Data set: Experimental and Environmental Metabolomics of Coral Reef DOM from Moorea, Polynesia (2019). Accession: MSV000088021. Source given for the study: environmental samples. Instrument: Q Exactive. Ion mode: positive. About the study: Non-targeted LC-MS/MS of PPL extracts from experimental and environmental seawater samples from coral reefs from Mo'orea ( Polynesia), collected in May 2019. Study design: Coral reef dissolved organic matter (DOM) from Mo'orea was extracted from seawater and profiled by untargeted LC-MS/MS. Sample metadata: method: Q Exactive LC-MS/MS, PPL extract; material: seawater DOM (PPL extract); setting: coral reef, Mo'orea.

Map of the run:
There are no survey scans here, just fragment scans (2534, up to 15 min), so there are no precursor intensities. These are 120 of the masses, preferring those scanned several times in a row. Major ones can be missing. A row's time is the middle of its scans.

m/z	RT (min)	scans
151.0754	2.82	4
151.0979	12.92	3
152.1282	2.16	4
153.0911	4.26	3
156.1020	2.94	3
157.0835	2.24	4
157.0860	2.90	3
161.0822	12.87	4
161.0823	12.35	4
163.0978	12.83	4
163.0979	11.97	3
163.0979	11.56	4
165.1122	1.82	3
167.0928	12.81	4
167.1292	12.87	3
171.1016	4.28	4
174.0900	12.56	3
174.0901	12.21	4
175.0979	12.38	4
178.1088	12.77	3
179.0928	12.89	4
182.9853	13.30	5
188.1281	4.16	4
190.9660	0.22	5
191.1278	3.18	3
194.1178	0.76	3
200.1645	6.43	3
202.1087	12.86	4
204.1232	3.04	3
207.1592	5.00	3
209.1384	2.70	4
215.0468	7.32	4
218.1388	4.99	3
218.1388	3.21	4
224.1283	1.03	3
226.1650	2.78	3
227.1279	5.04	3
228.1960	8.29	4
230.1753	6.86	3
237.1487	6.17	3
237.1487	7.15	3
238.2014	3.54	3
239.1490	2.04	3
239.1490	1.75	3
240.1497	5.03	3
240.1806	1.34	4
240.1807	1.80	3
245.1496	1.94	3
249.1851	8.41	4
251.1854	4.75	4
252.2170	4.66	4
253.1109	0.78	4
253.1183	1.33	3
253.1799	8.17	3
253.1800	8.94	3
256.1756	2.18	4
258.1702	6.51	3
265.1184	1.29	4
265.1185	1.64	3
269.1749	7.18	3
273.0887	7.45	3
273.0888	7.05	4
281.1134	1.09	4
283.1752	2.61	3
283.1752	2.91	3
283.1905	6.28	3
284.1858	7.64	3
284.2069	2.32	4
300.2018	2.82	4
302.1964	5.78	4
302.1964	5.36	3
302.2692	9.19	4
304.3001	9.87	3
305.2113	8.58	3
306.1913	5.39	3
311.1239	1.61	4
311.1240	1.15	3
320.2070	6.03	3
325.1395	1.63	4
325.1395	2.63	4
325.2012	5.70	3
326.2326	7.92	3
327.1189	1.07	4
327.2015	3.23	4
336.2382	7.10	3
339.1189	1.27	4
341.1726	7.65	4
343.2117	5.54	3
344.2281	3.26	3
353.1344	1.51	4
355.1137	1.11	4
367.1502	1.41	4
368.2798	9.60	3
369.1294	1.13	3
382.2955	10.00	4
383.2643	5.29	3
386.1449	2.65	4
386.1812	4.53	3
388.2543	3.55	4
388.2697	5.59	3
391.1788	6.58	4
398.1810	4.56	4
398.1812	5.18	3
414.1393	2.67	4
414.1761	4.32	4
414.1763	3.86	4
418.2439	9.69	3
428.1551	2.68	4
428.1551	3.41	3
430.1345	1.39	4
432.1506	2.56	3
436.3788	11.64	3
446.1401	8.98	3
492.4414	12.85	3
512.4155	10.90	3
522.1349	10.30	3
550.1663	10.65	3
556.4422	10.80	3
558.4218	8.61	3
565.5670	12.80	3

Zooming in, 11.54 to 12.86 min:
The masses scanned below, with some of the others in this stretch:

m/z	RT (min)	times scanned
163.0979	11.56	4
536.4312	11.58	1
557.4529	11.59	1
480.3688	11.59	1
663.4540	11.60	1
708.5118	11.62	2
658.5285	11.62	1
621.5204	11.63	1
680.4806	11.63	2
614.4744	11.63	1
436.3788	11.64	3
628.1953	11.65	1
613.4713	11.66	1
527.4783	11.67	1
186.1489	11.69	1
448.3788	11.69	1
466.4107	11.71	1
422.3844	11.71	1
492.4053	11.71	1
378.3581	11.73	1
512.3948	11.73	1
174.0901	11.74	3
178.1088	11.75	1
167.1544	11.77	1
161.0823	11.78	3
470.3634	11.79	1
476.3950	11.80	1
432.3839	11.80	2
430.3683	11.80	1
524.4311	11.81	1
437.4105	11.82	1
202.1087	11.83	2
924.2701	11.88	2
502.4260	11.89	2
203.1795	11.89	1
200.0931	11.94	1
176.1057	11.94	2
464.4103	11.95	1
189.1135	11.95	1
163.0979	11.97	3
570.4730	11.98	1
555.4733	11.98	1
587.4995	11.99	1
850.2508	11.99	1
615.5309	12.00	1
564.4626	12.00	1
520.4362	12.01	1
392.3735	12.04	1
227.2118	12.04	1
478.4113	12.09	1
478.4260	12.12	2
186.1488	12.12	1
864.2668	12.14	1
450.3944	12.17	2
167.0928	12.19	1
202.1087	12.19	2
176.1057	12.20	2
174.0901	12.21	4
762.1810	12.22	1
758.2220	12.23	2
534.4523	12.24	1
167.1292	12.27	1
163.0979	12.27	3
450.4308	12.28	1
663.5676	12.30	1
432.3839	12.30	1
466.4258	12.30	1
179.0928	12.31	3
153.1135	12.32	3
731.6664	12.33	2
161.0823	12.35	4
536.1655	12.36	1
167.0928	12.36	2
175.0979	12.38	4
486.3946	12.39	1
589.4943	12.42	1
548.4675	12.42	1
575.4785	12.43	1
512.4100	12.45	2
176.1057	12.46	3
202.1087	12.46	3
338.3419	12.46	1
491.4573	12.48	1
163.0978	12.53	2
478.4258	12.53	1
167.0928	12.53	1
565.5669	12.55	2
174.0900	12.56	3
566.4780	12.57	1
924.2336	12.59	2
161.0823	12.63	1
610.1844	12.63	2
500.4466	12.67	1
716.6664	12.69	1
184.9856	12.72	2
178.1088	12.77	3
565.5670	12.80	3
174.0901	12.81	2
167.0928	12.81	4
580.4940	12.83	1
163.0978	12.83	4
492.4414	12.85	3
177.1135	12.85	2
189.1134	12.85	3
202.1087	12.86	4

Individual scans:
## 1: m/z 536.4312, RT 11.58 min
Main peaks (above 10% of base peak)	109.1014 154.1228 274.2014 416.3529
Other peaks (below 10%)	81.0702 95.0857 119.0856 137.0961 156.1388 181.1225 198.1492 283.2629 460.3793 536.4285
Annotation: Ion formula C32H58NO5+; adduct and structure open. Estimated probability 0.99.
Peak formulas, by exact mass:
  81.0702: C6H9+
  95.0857: C7H11+
  109.1014: C8H13+
  119.0856: C9H11+
  137.0961: C9H13O+
  154.1228: C9H16NO+
  156.1388: C9H18NO+
  181.1225: C11H17O2+
  198.1492: C11H20NO2+
  274.2014: C14H28NO4+
  283.2629: C18H35O2+
  416.3529: C27H46NO2+ (loss of C5H12O3)
  460.3793: C29H50NO3+ (loss of C3H8O2)
  536.4285: C32H58NO5+ (precursor)

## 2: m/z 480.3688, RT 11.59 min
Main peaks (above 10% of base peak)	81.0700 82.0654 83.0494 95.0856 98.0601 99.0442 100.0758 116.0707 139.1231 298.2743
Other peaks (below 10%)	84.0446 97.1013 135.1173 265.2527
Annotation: Best ion formula, uncertain: C28H50NO5+. Another ion of the same compound would help confirm this. Estimated probability 0.64.
Peak formulas, by exact mass:
  81.0700: C6H9+
  82.0654: C5H8N+
  83.0494: C5H7O+
  84.0446: C4H6NO+
  95.0856: C7H11+
  97.1013: C7H13+
  98.0601: C5H8NO+
  99.0442: C5H7O2+
  100.0758: C5H10NO+
  116.0707: C5H10NO2+
  135.1173: C10H15+
  265.2527: C18H33O+
  298.2743: C18H36NO2+ (loss of C10H14O3)

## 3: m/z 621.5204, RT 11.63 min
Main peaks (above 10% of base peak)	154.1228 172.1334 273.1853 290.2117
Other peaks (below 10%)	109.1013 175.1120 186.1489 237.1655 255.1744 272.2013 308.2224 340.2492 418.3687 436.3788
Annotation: Ranked ion formulas (unconfirmed): C37H69N2O5+ 0.78. If C37H69N2O5+: assigned product ions: 436.3788 C27H50NO3+, 418.3687 C27H48NO2+, 340.2492 C19H34NO4+, 308.2224 C18H30NO3+, 290.2117 C18H28NO2+, 273.1853 C18H25O2+, 272.2013 C18H26NO+, 255.1744 C18H23O+, 186.1489 C10H20NO2+, 172.1334 C9H18NO2+, 154.1228 C9H16NO+, 109.1013 C8H13+.

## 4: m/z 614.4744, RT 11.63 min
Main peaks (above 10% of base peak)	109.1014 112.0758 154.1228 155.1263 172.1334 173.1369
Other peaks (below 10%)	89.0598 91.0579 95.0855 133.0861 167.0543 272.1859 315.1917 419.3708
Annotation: Small ions: 172.1334 C9H18NO2+, 154.1228 C9H16NO+, 112.0758 C6H10NO+, 109.1014 C8H13+.

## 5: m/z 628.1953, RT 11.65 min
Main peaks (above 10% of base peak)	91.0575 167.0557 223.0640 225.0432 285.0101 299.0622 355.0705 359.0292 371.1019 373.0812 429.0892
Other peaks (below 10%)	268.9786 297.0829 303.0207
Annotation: Reads as siloxane background ion. Estimated probability 0.95.

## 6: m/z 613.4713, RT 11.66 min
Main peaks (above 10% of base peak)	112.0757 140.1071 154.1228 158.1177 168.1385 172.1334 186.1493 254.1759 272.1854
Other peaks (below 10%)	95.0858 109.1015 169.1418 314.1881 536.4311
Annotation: Small ions: 172.1334 C9H18NO2+, 168.1385 C10H18NO+, 158.1177 C8H16NO2+, 154.1228 C9H16NO+, 140.1071 C8H14NO+, 112.0757 C6H10NO+, 109.1015 C8H13+, 95.0858 C7H11+.

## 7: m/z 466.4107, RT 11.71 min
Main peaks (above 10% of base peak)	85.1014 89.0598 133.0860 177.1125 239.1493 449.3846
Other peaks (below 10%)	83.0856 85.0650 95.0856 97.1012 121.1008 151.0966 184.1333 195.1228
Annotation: Tentatively CCCCCCCCCCCCCCCOCCOCCOCCOCCOCCO or a related isomer (C25H52O6, [M+NH4]+). Estimated probability 0.52. Likely class: Organooxygen compounds.
Peak formulas, by exact mass:
  83.0856: C6H11+
  85.0650: C5H9O+
  85.1014: C6H13+
  95.0856: C7H11+
  97.1012: C7H13+
  151.0966: C6H15O4+
  184.1333: C10H18NO2+
  195.1228: C8H19O5+
  239.1493: C10H23O6+
  449.3846: C25H53O6+ (loss of NH3)

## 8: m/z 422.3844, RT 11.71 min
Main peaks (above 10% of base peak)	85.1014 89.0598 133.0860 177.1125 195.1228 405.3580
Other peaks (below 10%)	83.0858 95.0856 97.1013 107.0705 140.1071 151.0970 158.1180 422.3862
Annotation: Tentatively 2-[2-[2-(2-pentadecoxyethoxy)ethoxy]ethoxy]ethanol, CCCCCCCCCCCCCCCOCCOCCOCCOCCO or a related isomer (C23H48O5, [M+NH4]+). Estimated probability 0.56. Likely class: Organooxygen compounds.
Peak formulas, by exact mass:
  85.1014: C6H13+
  97.1013: C7H13+
  107.0705: C4H11O3+
  151.0970: C6H15O4+
  158.1180: C8H16NO2+
  195.1228: C8H19O5+
  405.3580: C23H49O5+ (loss of NH3)
  422.3862: C23H52NO5+ (precursor)

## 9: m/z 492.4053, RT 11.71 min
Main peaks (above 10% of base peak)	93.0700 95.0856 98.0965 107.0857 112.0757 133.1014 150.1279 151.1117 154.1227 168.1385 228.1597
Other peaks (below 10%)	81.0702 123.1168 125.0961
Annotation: Ion formula C30H54NO4+; adduct and structure open. Estimated probability 0.91.
Peak formulas, by exact mass:
  81.0702: C6H9+
  93.0700: C7H9+
  95.0856: C7H11+
  98.0965: C6H12N+
  107.0857: C8H11+
  112.0757: C6H10NO+
  123.1168: C9H15+
  125.0961: C8H13O+
  133.1014: C10H13+
  150.1279: C10H16N+
  151.1117: C10H15O+
  154.1227: C9H16NO+
  168.1385: C10H18NO+
  228.1597: C12H22NO3+

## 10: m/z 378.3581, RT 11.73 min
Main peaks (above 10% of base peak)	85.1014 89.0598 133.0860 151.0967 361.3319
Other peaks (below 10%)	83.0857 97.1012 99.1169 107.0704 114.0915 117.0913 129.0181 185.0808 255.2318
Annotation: Tentatively 2-[2-(2-pentadecoxyethoxy)ethoxy]ethanol, CCCCCCCCCCCCCCCOCCOCCOCCO or a related isomer (C21H44O4, [M+NH4]+). Estimated probability 0.65. Likely class: Organooxygen compounds.
Peak formulas, by exact mass:
  85.1014: C6H13+
  99.1169: C7H15+
  107.0704: C4H11O3+
  117.0913: C6H13O2+
  151.0967: C6H15O4+
  361.3319: C21H45O4+ (loss of NH3)

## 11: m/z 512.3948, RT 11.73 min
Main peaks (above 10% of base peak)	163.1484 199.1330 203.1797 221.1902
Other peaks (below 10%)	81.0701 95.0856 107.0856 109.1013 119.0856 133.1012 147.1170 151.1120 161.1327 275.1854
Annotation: Ion formula C29H54NO6+; adduct and structure open. Estimated probability 1.00.
Peak formulas, by exact mass:
  81.0701: C6H9+
  95.0856: C7H11+
  107.0856: C8H11+
  109.1013: C8H13+
  147.1170: C11H15+
  151.1120: C10H15O+
  161.1327: C12H17+
  163.1484: C12H19+
  199.1330: C11H19O3+
  203.1797: C15H23+
  221.1902: C15H25O+
  275.1854: C14H27O5+

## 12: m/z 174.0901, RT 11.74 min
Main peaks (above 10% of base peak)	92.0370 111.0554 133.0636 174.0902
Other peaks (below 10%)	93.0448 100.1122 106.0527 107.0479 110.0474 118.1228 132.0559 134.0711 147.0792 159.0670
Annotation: Precursor loses HCN to 147.0792. Small ions: 159.0670 C8H7N4+, 134.0711 C7H8N3+, 132.0559 C7H6N3+.

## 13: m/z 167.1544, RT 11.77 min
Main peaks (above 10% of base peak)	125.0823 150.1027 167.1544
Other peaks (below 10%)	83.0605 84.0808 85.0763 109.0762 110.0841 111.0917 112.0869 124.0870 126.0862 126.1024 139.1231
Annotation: Best ion formula, uncertain: C10H19N2+. This spectrum alone may not be enough to confirm it.

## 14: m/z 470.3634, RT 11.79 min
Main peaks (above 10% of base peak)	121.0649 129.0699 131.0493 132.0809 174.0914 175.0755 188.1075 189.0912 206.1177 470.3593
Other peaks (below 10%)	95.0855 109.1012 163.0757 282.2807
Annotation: Best ion formula, uncertain: C30H48NO3+. Estimated probability 0.88.
Peak formulas, by exact mass:
  95.0855: C7H11+
  109.1012: C8H13+
  121.0649: C8H9O+
  129.0699: C10H9+
  131.0493: C9H7O+
  132.0809: C9H10N+
  163.0757: C10H11O2+
  174.0914: C11H12NO+
  175.0755: C11H11O2+
  188.1075: C12H14NO+
  189.0912: C12H13O2+
  206.1177: C12H16NO2+
  470.3593: C30H48NO3+ (precursor)

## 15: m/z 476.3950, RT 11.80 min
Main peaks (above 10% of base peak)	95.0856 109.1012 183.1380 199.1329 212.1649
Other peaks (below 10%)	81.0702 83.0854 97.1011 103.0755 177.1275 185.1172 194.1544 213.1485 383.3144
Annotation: Ion C26H54NO6+, likely [M+NH4]+ of C26H50O6; structure open. A better scan would help confirm this. Estimated probability 0.87.
Peak formulas, by exact mass:
  81.0702: C6H9+
  83.0854: C6H11+
  95.0856: C7H11+
  97.1011: C7H13+
  103.0755: C5H11O2+
  109.1012: C8H13+
  177.1275: C12H17O+
  183.1380: C11H19O2+
  185.1172: C10H17O3+
  194.1544: C12H20NO+
  199.1329: C11H19O3+
  212.1649: C12H22NO2+
  213.1485: C12H21O3+

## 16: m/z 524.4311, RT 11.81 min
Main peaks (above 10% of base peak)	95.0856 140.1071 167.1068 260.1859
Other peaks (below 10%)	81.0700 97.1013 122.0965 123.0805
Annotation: Ion formula C31H58NO5+; adduct and structure open. Estimated probability 0.96.
Peak formulas, by exact mass:
  95.0856: C7H11+
  97.1013: C7H13+
  140.1071: C8H14NO+
  167.1068: C10H15O2+
  260.1859: C13H26NO4+

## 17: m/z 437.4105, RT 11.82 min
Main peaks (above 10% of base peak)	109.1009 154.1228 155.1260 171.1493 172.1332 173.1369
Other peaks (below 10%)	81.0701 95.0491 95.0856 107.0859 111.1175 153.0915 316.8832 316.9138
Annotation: Best ion formula, uncertain: C27H53N2O2+. Estimated probability 0.51.
Peak formulas, by exact mass:
  81.0701: C6H9+
  95.0491: C6H7O+
  95.0856: C7H11+
  109.1009: C8H13+
  153.0915: C9H13O2+
  154.1228: C9H16NO+
  171.1493: C9H19N2O+
  172.1332: C9H18NO2+

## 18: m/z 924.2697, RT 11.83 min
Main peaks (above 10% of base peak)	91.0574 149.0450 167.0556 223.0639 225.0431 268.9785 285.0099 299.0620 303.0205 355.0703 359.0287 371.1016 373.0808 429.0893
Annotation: Reads as siloxane background ion. Estimated probability 0.95.

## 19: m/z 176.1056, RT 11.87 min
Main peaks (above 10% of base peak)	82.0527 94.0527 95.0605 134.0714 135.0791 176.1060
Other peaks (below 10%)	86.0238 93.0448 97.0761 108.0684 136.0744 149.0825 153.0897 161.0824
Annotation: Small ions: 161.0824 C8H9N4+, 134.0714 C7H8N3+.

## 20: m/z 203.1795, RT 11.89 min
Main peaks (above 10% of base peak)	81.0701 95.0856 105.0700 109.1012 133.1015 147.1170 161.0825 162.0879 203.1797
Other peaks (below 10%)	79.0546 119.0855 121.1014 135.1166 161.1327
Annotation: Ion formula C15H23+; adduct and structure open. Estimated probability 1.00.
Peak formulas, by exact mass:
  79.0546: C6H7+ (loss of C9H16)
  81.0701: C6H9+ (loss of C9H14)
  95.0856: C7H11+ (loss of C8H12)
  105.0700: C8H9+ (loss of C7H14)
  109.1012: C8H13+ (loss of C7H10)
  119.0855: C9H11+ (loss of C6H12)
  121.1014: C9H13+ (loss of C6H10)
  133.1015: C10H13+ (loss of C5H10)
  135.1166: C10H15+ (loss of C5H8)
  147.1170: C11H15+ (loss of C4H8)
  161.1327: C12H17+ (loss of C3H6)
  203.1797: C15H23+ (precursor)

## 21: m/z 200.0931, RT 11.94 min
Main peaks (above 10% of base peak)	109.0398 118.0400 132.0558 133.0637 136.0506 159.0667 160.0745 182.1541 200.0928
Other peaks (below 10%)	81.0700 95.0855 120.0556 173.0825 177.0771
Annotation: Ion formula C10H10N5+; adduct and structure open. Estimated probability 0.93.
Peak formulas, by exact mass:
  118.0400: C6H4N3+ (loss of C4H6N2)
  120.0556: C6H6N3+ (loss of C4H4N2)
  132.0558: C7H6N3+ (loss of C3H4N2)
  133.0637: C7H7N3+•
  159.0667: C8H7N4+ (loss of C2H3N)
  160.0745: C8H8N4+•
  173.0825: C9H9N4+ (loss of HCN)
  200.0928: C10H10N5+ (precursor)

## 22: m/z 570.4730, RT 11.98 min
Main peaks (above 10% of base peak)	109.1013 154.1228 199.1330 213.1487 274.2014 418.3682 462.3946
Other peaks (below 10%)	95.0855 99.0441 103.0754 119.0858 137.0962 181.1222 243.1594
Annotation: Ion C33H64NO6+, likely [M+H]+ of C33H63NO6; structure open. Estimated probability 0.75.
Peak formulas, by exact mass:
  103.0754: C5H11O2+
  109.1013: C8H13+
  119.0858: C9H11+
  137.0962: C9H13O+
  154.1228: C9H16NO+
  181.1222: C11H17O2+
  199.1330: C11H19O3+
  213.1487: C12H21O3+
  243.1594: C13H23O4+
  274.2014: C14H28NO4+

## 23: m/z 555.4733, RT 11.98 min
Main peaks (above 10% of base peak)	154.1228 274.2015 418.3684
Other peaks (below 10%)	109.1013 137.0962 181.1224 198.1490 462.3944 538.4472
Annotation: Ion formula C32H63N2O5+; adduct and structure open. Estimated probability 1.00.
Peak formulas, by exact mass:
  109.1013: C8H13+
  154.1228: C9H16NO+
  181.1224: C11H17O2+
  198.1490: C11H20NO2+
  274.2015: C14H28NO4+
  462.3944: C29H52NO3+
  538.4472: C32H60NO5+ (loss of NH3)

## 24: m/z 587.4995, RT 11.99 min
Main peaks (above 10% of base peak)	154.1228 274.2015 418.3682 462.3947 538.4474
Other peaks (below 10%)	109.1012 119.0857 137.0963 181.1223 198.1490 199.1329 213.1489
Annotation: Appears at about the same time as scan 22, and together they fit one molecule, C33H63NO6, as [M+H]+ there and [M+NH4]+ here. The ion is then C33H67N2O6+.
Peak formulas, by exact mass:
  109.1012: C8H13+
  154.1228: C9H16NO+
  181.1223: C11H17O2+
  199.1329: C11H19O3+
  213.1489: C12H21O3+
  274.2015: C14H28NO4+
  538.4474: C32H60NO5+

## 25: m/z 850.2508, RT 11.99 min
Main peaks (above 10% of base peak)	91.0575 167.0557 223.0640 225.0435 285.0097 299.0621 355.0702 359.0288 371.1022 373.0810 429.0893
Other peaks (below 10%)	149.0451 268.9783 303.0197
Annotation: Reads as siloxane background ion. Estimated probability 0.95.

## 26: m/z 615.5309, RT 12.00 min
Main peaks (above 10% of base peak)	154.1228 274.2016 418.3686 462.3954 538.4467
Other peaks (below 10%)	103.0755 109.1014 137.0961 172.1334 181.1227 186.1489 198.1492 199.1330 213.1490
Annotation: Best ion formula, uncertain: C35H71N2O6+. Estimated probability 0.65.
Peak formulas, by exact mass:
  109.1014: C8H13+
  154.1228: C9H16NO+
  181.1227: C11H17O2+
  199.1330: C11H19O3+
  213.1490: C12H21O3+
  274.2016: C14H28NO4+
  538.4467: C32H60NO5+

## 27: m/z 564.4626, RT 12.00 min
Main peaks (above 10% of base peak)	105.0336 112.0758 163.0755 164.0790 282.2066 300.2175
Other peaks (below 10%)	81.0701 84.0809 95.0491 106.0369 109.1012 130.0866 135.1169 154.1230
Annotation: Ion formula C34H62NO5+; adduct and structure open. Estimated probability 0.90.
Peak formulas, by exact mass:
  105.0336: C7H5O+
  109.1012: C8H13+
  112.0758: C6H10NO+
  163.0755: C10H11O2+
  282.2066: C16H28NO3+
  300.2175: C16H30NO4+

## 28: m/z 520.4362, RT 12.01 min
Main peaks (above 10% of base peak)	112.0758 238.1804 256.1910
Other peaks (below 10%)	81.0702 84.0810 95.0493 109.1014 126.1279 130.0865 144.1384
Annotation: Best ion formula, uncertain: C32H58NO4+. Estimated probability 0.82.
Peak formulas, by exact mass:
  84.0810: C5H10N+
  109.1014: C8H13+
  112.0758: C6H10NO+
  144.1384: C8H18NO+
  238.1804: C14H24NO2+
  256.1910: C14H26NO3+

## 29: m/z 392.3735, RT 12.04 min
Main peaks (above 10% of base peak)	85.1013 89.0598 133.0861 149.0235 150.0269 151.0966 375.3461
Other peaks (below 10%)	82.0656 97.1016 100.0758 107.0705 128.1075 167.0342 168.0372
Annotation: Tentatively 2-[2-(2-hexadecoxyethoxy)ethoxy]ethanol, CCCCCCCCCCCCCCCCOCCOCCOCCO or a related isomer (C22H46O4, [M+NH4]+). Estimated probability 0.52.
Candidates for C22H46O4 [M+NH4]+, with the chance of each:
  2-[2-(2-hexadecoxyethoxy)ethoxy]ethanol, CCCCCCCCCCCCCCCCOCCOCCOCCO: 0.41
  none of these: 0.59
Peak formulas, by exact mass:
  85.1013: C6H13+
  97.1016: C7H13+
  107.0705: C4H11O3+
  151.0966: C6H15O4+

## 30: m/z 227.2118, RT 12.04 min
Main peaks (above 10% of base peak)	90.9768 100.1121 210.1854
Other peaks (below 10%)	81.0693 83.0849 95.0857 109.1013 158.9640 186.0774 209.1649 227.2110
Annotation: Ion C13H27N2O+, likely [M+H]+ of C13H26N2O; structure open. Estimated probability 0.77.
Peak formulas, by exact mass:
  81.0693: C6H9+ (loss of C7H18N2O)
  95.0857: C7H11+ (loss of C6H16N2O)
  100.1121: C6H14N+ (loss of C7H13NO)
  210.1854: C13H24NO+ (loss of NH3)
  227.2110: C13H27N2O+ (precursor)

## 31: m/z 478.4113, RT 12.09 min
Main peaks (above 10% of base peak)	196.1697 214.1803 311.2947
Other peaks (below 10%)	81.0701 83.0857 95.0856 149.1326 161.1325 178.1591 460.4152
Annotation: Ion formula C26H56NO6+; adduct and structure open. Estimated probability 0.98. Likely class: Fatty Acyls.
Peak formulas, by exact mass:
  81.0701: C6H9+
  95.0856: C7H11+
  196.1697: C12H22NO+
  214.1803: C12H24NO2+

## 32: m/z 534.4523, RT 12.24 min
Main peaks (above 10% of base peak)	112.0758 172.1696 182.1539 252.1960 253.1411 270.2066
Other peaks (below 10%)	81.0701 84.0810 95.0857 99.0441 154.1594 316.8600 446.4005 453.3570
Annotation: Best ion formula, uncertain: C33H60NO4+. Estimated probability 0.57.
Peak formulas, by exact mass:
  81.0701: C6H9+
  95.0857: C7H11+
  112.0758: C6H10NO+
  172.1696: C10H22NO+
  182.1539: C11H20NO+
  252.1960: C15H26NO2+
  270.2066: C15H28NO3+

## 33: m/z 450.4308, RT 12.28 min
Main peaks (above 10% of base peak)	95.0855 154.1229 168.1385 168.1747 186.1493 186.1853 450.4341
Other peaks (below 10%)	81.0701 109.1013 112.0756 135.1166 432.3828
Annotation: Ion formula C29H56NO2+; adduct and structure open. Estimated probability 0.93.
Peak formulas, by exact mass:
  81.0701: C6H9+
  95.0855: C7H11+
  109.1013: C8H13+
  154.1229: C9H16NO+
  168.1385: C10H18NO+
  168.1747: C11H22N+
  186.1493: C10H20NO2+
  186.1853: C11H24NO+
  450.4341: C29H56NO2+ (precursor)

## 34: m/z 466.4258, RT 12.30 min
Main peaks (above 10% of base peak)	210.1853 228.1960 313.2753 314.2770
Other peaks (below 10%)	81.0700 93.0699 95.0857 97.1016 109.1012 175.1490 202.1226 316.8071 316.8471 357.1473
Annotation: Ion C29H56NO3+, likely [M+H]+ of C29H55NO3; structure open. Estimated probability 0.76. Likely class: Fatty Acyls.
Peak formulas, by exact mass:
  81.0700: C6H9+
  95.0857: C7H11+
  109.1012: C8H13+
  210.1853: C13H24NO+
  228.1960: C13H26NO2+

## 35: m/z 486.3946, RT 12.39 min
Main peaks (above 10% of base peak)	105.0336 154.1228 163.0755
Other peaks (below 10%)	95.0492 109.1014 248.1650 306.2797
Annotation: Best ion formula, uncertain: C31H52NO3+. Estimated probability 0.80.
Peak formulas, by exact mass:
  105.0336: C7H5O+
  154.1228: C9H16NO+
  163.0755: C10H11O2+
  248.1650: C15H22NO2+

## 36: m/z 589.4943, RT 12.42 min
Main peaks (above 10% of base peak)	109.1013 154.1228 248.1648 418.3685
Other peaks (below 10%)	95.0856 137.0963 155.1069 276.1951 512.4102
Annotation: Ion formula C36H65N2O4+; adduct and structure open. Another ion of the same compound would help confirm this. Estimated probability 0.92.
Peak formulas, by exact mass:
  109.1013: C8H13+
  137.0963: C9H13O+
  154.1228: C9H16NO+
  248.1648: C15H22NO2+
  418.3685: C27H48NO2+ (loss of C9H17NO2)
  512.4102: C33H54NO3+

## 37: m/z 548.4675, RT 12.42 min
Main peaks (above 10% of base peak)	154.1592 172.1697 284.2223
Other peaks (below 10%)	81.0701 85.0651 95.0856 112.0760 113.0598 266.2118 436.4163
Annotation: Ion formula C34H62NO4+; adduct and structure open. Estimated probability 0.94.
Peak formulas, by exact mass:
  81.0701: C6H9+
  95.0856: C7H11+
  112.0760: C6H10NO+
  154.1592: C10H20N+
  172.1697: C10H22NO+
  266.2118: C16H28NO2+
  284.2223: C16H30NO3+

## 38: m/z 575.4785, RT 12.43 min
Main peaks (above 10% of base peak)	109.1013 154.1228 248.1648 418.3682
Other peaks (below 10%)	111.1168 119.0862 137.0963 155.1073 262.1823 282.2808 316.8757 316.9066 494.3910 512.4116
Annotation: Best ion formula, uncertain: C35H63N2O4+. Another ion of the same compound would help confirm this. Estimated probability 0.71.
Peak formulas, by exact mass:
  109.1013: C8H13+
  137.0963: C9H13O+
  154.1228: C9H16NO+
  248.1648: C15H22NO2+
  418.3682: C27H48NO2+ (loss of C8H15NO2)
  512.4116: C33H54NO3+

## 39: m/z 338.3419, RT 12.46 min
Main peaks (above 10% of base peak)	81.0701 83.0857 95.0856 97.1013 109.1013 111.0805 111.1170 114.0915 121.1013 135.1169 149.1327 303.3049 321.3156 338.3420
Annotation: Lipid FA 22:1 amide (C22H43NO, [M+H]+), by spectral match. (fatty acid amide).
Peak formulas, by exact mass:
  81.0701: C6H9+
  83.0857: C6H11+
  95.0856: C7H11+
  97.1013: C7H13+
  109.1013: C8H13+
  111.0805: C7H11O+
  111.1170: C8H15+
  114.0915: C6H12NO+
  121.1013: C9H13+
  135.1169: C10H15+
  149.1327: C11H17+
  303.3049: C22H39+ (loss of H2O + NH3)
  321.3156: C22H41O+ (loss of NH3)
  338.3420: C22H44NO+ (precursor)

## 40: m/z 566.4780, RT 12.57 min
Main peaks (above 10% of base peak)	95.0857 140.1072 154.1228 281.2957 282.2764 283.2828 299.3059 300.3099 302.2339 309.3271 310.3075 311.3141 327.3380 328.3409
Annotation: Best ion formula, uncertain: C34H64NO5+.

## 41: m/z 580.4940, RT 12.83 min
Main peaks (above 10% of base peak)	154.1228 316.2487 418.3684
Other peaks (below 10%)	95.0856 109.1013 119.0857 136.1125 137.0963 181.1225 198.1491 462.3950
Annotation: Ion formula C35H66NO5+; adduct and structure open. Estimated probability 0.98.
Peak formulas, by exact mass:
  109.1013: C8H13+
  137.0963: C9H13O+
  154.1228: C9H16NO+
  181.1225: C11H17O2+
  198.1491: C11H20NO2+
  316.2487: C17H34NO4+
  418.3684: C27H48NO2+ (loss of C8H18O3)
  462.3950: C29H52NO3+ (loss of C6H14O2)

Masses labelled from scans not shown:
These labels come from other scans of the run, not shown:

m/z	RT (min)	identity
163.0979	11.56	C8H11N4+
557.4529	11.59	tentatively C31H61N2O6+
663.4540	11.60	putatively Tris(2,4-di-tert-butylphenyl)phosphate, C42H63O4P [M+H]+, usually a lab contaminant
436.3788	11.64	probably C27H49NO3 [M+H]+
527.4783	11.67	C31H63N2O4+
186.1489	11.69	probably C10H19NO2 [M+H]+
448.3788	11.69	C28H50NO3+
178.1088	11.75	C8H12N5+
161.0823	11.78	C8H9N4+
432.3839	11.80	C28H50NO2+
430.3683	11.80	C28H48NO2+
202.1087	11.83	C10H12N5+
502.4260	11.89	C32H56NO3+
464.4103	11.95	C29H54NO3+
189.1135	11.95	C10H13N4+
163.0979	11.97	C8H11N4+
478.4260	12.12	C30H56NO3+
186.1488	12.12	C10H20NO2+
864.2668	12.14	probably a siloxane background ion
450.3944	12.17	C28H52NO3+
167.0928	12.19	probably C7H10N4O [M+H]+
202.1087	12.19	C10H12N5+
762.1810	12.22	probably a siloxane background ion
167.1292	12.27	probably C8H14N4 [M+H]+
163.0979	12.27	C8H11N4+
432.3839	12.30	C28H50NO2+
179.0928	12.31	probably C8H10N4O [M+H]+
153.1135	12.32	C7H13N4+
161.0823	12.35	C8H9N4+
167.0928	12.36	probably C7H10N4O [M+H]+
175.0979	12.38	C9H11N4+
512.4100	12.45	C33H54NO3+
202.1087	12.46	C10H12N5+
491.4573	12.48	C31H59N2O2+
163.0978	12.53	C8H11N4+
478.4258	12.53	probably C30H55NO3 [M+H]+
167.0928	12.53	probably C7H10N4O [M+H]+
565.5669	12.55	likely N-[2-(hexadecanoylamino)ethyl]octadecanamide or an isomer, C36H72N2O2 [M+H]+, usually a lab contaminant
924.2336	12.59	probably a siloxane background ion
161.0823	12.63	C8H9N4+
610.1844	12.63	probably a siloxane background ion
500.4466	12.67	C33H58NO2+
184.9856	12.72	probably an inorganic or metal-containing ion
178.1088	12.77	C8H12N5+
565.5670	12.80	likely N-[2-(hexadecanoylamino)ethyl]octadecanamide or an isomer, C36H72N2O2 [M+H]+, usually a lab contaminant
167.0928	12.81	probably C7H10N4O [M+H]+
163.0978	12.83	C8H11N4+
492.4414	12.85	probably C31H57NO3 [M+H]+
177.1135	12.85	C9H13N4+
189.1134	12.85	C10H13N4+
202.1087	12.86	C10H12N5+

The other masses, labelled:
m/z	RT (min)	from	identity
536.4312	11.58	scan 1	C32H58NO5+
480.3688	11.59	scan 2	tentatively C28H50NO5+
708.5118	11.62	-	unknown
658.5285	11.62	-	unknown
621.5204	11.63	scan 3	unknown
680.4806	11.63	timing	probably [M+NH4]+ of the molecule that gives 663.4540 (putatively Tris(2,4-di-tert-butylphenyl)phosphate), usually a lab contaminant
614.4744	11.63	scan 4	unknown
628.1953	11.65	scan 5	probably a siloxane background ion
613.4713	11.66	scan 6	unknown
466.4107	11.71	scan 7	tentatively CCCCCCCCCCCCCCCOCCOCCOCCOCCOCCO or an isomer, C25H52O6 [M+NH4]+, usually a lab contaminant
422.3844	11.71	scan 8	tentatively 2-[2-[2-(2-pentadecoxyethoxy)ethoxy]ethoxy]ethanol or an isomer, C23H48O5 [M+NH4]+, usually a lab contaminant
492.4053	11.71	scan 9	C30H54NO4+
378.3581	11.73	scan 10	tentatively 2-[2-(2-pentadecoxyethoxy)ethoxy]ethanol or an isomer, C21H44O4 [M+NH4]+, usually a lab contaminant
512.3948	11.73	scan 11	C29H54NO6+
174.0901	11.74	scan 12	unknown
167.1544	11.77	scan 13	tentatively C10H19N2+
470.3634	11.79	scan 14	tentatively C30H48NO3+
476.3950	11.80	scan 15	probably C26H50O6 [M+NH4]+
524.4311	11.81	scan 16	C31H58NO5+
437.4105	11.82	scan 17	tentatively C27H53N2O2+
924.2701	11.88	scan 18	probably a siloxane background ion
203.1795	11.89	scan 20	C15H23+
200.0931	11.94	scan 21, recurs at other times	C10H10N5+ (perhaps background, or a peak's tail)
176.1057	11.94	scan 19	unknown
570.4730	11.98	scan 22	probably C33H63NO6 [M+H]+
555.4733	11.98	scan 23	C32H63N2O5+
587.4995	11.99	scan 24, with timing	probably [M+NH4]+ of the molecule that gives 570.4730 (C33H63NO6)
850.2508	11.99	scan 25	probably a siloxane background ion
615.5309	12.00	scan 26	tentatively C35H71N2O6+
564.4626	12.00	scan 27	C34H62NO5+
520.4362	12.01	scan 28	tentatively C32H58NO4+
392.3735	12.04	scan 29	tentatively 2-[2-(2-hexadecoxyethoxy)ethoxy]ethanol or an isomer, C22H46O4 [M+NH4]+, usually a lab contaminant
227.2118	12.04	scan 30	probably C13H26N2O [M+H]+
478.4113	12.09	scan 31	C26H56NO6+
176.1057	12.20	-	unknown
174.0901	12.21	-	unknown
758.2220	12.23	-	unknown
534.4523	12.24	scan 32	tentatively C33H60NO4+
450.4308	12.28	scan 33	C29H56NO2+
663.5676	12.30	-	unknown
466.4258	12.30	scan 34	probably C29H55NO3 [M+H]+
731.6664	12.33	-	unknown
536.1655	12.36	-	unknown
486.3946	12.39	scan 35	tentatively C31H52NO3+
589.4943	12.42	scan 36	probably C36H65N2O4+
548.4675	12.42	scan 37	C34H62NO4+
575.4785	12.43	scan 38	tentatively C35H63N2O4+
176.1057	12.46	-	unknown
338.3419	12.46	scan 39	putatively FA 22:1 amide, C22H43NO [M+H]+, usually a lab contaminant
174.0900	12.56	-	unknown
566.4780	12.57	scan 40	tentatively C34H64NO5+
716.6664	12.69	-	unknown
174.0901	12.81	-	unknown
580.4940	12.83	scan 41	C35H66NO5+

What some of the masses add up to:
- At 11.60 min, 2 masses probably come from one molecule, putatively Tris(2,4-di-tert-butylphenyl)phosphate (C42H63O4P), usually a lab contaminant: 663.4540 [M+H]+ and 680.4806 [M+NH4]+.
- At 11.98 min, 2 masses probably come from one molecule, C33H63NO6: 570.4730 [M+H]+ and 587.4995 [M+NH4]+.